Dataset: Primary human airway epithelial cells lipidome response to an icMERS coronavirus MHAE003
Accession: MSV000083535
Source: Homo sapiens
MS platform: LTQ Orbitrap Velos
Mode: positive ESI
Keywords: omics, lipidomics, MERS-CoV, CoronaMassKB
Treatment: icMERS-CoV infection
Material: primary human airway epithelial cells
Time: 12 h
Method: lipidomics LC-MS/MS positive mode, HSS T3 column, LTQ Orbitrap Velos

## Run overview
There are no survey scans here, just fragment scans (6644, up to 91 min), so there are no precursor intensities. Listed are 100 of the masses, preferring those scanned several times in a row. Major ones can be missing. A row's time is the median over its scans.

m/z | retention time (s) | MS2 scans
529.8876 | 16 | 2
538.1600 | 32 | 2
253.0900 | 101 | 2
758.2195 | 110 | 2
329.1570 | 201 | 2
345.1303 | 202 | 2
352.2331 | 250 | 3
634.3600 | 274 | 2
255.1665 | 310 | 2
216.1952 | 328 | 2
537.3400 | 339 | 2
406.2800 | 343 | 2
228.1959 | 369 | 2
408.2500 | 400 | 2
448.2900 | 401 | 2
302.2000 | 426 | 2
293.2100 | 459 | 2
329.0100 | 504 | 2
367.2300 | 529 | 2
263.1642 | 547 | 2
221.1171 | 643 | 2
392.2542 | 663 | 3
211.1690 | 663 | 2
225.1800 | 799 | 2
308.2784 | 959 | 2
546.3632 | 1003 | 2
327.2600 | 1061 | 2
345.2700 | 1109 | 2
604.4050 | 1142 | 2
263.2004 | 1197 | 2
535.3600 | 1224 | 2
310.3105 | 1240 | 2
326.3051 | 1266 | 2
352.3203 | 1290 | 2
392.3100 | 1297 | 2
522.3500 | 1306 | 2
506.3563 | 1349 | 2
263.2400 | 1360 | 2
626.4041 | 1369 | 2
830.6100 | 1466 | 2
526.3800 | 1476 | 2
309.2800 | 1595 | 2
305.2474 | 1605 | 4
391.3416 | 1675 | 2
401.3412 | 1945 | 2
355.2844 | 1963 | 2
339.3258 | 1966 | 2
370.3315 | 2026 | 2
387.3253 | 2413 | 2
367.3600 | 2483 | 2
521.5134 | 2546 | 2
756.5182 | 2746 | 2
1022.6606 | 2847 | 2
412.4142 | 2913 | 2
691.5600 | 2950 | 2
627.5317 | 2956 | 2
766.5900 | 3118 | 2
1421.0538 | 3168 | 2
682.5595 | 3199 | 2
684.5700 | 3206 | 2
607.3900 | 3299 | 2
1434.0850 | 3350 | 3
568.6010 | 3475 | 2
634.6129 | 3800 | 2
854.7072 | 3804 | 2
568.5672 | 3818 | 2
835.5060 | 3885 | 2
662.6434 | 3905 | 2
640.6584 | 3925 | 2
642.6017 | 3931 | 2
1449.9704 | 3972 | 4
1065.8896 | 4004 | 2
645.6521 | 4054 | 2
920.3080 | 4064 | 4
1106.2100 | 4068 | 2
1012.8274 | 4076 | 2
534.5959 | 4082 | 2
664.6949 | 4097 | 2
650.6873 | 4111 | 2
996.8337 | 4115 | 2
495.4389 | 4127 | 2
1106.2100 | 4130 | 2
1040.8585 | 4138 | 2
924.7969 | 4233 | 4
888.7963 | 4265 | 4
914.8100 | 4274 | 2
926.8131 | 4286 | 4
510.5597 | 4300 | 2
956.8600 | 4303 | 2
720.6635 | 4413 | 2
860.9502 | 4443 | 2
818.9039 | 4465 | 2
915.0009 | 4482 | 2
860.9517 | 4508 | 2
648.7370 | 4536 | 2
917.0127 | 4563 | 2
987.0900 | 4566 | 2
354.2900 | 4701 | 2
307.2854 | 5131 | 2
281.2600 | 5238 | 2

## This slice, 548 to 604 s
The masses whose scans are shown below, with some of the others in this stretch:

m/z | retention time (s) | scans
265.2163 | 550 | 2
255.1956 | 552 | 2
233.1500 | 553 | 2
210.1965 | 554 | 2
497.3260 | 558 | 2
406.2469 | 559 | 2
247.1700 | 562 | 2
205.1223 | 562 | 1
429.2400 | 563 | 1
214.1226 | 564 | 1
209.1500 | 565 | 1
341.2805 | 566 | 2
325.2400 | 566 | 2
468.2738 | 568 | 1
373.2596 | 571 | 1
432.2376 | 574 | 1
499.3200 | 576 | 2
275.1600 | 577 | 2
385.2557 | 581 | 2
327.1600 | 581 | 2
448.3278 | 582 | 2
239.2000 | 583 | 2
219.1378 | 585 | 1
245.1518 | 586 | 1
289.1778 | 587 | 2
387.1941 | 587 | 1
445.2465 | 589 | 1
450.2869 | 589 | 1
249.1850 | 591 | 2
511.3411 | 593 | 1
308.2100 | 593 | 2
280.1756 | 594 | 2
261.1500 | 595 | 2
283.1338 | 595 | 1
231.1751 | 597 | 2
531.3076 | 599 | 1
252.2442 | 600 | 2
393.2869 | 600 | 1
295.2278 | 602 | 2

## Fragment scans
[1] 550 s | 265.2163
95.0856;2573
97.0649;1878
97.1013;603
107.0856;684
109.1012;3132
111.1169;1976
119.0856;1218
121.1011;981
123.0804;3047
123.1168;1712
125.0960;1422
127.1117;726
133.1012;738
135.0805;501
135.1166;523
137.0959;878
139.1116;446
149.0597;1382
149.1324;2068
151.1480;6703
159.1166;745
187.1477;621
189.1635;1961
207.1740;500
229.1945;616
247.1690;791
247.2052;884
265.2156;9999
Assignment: Peaks explained: 151.1480 C11H19+, 123.0804 C8H11O+, 109.1012 C8H13+, 95.0856 C7H11+. The ion is C17H29O2+. (p = 1.00)

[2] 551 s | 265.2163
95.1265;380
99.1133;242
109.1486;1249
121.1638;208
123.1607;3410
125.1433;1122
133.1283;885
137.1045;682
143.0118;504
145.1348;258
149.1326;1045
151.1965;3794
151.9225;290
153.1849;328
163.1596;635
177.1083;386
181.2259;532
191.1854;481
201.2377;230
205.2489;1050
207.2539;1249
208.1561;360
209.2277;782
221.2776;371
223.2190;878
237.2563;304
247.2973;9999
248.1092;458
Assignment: The ion is C17H29O2+. This scan alone may not settle the call. Some main peaks are unassigned, so the spectrum may be mixed.

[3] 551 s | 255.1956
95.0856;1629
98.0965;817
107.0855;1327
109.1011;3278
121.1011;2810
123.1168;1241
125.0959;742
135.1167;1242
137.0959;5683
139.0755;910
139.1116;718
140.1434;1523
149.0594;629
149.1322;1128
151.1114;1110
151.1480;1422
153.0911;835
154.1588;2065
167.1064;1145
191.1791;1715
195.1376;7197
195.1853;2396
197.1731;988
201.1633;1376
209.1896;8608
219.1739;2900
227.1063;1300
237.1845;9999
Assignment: Fragments: 237.1845 C15H25O2+, 209.1896 C14H25O+, 195.1376 C12H19O2+. The ion is C15H27O3+. (p = 0.99)

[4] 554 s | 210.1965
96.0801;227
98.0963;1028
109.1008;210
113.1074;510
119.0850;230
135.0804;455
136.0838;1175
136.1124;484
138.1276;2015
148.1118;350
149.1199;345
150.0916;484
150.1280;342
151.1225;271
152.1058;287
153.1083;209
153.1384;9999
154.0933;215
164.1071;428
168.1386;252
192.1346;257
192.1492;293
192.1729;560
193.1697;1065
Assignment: Mass differences fit NH3 to 193.1697. Fragment formulas: 193.1697 C12H21N2+, 153.1384 C9H17N2+, 138.1276 C9H16N+. C12H24N3+; most likely C12H23N3 as [M+H]+. No structure assigned. (p = 0.83)

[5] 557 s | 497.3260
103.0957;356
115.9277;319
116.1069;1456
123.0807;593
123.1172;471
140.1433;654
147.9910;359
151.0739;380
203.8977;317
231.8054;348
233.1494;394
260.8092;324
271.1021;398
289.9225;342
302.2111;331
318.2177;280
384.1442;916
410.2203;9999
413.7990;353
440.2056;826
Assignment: Small ions: 140.1433 C9H18N+, 123.0807 C8H11O+. Formula: undetermined. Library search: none.

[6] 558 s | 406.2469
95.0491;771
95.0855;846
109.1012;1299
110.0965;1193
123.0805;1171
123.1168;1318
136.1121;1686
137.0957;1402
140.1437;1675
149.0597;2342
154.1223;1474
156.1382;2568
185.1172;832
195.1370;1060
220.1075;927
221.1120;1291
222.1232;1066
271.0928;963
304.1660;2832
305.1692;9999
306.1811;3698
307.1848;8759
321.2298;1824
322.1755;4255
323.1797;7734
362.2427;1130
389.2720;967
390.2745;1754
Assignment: Small ions: 140.1437 C9H18N+, 136.1121 C9H14N+, 123.1168 C9H15+, 110.0965 C7H12N+, 109.1012 C8H13+. Formula: undetermined. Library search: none.

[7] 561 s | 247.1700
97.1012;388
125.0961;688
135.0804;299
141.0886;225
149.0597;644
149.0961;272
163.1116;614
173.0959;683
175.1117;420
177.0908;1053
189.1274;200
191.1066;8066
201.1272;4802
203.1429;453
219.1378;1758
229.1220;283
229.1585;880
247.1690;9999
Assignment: Assigned product ions: 201.1272 C14H17O+, 191.1066 C12H15O2+. C16H23O2+; most likely C16H22O2 as [M+H]+. No structure assigned. (p = 0.77)

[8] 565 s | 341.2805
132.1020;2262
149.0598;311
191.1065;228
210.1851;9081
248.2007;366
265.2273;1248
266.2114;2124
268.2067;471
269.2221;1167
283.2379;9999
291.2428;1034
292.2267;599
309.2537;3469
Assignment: Mass differences fit CH4O to 309.2537. Candidate ion formulas, none certain: C19H37N2O3+ 0.20. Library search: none.

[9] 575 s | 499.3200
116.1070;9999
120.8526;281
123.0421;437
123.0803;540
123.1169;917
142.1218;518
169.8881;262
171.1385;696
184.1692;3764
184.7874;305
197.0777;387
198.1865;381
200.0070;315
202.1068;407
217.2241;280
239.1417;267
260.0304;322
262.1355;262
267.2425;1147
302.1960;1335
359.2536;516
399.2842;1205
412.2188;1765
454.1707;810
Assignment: Small ions: 171.1385 C10H19O2+, 123.1169 C9H15+. Formula: undetermined. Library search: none.

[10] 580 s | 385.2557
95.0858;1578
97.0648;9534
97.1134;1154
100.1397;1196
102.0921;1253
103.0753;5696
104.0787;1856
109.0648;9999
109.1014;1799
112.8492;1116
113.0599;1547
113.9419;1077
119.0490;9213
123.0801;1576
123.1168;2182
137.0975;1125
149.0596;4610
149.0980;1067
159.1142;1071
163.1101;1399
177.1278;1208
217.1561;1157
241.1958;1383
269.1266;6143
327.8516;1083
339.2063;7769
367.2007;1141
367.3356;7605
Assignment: Small ions: 123.1168 C9H15+, 113.0599 C6H9O2+, 109.1014 C8H13+, 102.0921 C5H12NO+, 95.0858 C7H11+. Formula: undetermined. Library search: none.

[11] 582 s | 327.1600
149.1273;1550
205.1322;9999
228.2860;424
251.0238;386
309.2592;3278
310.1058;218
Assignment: The ion is C20H23O4+. This scan alone may not settle the call. Some main peaks are unassigned, so the spectrum may be mixed.

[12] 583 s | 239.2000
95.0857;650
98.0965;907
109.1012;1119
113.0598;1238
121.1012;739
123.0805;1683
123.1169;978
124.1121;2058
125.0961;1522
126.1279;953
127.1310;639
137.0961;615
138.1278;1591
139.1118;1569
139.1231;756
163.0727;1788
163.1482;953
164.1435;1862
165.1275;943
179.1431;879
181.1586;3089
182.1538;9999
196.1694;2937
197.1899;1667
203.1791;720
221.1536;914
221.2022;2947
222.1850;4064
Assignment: Mass differences fit C2H2O to 197.1899. Peaks explained: 181.1586 C12H21O+, 123.0805 C8H11O+. C15H27O2+; most likely C15H26O2 as [M+H]+. No structure assigned.

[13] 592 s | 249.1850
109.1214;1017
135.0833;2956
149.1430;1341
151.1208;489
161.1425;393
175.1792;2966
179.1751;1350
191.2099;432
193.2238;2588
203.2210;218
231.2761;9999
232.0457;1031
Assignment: The ion is C16H25O2+. This scan alone may not settle the call. Some main peaks are unassigned, so the spectrum may be mixed.

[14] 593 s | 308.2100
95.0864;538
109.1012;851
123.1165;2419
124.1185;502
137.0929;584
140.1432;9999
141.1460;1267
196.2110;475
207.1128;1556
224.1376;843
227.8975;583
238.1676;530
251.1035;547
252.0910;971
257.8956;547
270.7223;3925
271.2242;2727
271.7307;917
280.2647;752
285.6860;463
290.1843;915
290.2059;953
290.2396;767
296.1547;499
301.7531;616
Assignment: Small ions: 140.1432 C9H18N+, 123.1165 C9H15+, 109.1012 C8H13+, 95.0864 C7H11+. Formula: undetermined. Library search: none.

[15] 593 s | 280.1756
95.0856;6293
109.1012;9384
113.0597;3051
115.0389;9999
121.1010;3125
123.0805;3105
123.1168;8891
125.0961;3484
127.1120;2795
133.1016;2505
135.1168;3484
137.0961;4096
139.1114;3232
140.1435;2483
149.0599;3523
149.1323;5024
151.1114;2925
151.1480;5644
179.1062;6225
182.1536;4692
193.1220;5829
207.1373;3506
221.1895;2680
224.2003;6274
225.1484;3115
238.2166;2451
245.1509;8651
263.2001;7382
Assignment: Small ions: 140.1435 C9H18N+, 127.1120 C8H15O+. Candidate ion formulas, none certain: C12H26NO6+ 0.14. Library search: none.

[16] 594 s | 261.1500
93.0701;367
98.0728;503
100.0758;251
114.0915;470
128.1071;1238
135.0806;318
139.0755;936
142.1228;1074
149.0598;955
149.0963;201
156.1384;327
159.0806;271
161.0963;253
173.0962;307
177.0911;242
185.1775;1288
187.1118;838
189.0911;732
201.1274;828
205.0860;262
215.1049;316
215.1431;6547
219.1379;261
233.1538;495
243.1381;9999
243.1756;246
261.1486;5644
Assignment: Peaks explained: 243.1381 C16H19O2+, 215.1431 C15H19O+, 201.1274 C14H17O+, 187.1118 C13H15O+, 149.0598 C9H9O2+, 139.0755 C8H11O2+. C16H21O3+; most likely C16H20O3 as [M+H]+. No structure assigned. (p = 0.84)

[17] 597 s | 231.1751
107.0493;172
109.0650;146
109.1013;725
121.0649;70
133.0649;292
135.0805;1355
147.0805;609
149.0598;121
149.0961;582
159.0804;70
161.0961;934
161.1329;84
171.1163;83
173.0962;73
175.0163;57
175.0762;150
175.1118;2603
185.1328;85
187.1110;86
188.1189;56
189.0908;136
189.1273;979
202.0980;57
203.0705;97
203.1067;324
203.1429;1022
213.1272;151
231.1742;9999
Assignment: The ion is C16H23O+. (p = 0.99)

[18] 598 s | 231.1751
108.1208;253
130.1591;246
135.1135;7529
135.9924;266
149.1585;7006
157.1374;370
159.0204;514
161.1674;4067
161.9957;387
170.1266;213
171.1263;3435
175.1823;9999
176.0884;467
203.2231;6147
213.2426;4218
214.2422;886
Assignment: The ion is C16H23O+. This scan alone may not settle the call. Some main peaks are unassigned, so the spectrum may be mixed.

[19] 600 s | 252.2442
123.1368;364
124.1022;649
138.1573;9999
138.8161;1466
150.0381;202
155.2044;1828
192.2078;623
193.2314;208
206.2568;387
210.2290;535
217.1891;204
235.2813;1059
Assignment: The ion is C15H30N3+. This scan alone may not settle the call. Some main peaks are unassigned, so the spectrum may be mixed.

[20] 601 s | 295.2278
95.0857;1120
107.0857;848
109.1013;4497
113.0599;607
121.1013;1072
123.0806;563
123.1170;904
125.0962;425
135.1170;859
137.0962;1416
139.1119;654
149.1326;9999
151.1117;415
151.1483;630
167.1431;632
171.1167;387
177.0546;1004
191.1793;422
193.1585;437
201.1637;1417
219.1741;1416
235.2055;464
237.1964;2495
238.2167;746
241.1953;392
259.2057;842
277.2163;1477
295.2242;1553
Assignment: Assigned ions: 149.1326 C11H17+, 109.1013 C8H13+. The ion is C18H31O3+. (p = 1.00)

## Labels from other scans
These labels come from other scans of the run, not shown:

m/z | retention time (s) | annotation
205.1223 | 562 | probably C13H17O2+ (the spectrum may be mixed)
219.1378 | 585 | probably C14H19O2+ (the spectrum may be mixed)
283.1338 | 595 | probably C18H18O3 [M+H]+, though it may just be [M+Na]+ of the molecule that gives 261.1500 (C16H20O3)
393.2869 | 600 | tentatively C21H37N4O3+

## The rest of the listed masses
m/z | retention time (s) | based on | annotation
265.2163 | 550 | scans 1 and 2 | C17H29O2+
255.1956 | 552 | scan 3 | C15H27O3+
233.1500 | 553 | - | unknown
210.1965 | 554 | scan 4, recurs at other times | probably C12H23N3 [M+H]+ (perhaps background, or a peak's tail)
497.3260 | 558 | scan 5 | unknown
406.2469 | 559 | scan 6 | unknown
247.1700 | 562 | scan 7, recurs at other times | probably C16H22O2 [M+H]+ (perhaps background, or a peak's tail)
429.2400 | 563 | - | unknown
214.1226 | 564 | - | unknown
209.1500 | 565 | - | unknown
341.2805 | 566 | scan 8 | unknown
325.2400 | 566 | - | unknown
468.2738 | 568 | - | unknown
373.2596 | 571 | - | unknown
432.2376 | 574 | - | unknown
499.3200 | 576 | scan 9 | unknown
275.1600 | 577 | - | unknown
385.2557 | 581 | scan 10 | unknown
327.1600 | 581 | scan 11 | probably C20H23O4+ (the spectrum may be mixed)
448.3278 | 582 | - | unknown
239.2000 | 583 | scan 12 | probably C15H26O2 [M+H]+
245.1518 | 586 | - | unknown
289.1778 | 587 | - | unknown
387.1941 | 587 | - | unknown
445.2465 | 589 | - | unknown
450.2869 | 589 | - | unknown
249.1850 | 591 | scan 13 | probably C16H25O2+ (the spectrum may be mixed)
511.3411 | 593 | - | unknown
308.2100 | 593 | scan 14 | unknown
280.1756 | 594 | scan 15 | unknown
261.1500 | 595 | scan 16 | probably C16H20O3 [M+H]+
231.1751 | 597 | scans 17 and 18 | C16H23O+
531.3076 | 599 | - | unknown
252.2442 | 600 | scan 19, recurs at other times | probably C15H30N3+ (the spectrum may be mixed) (perhaps background, or a peak's tail)
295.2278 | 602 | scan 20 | C18H31O3+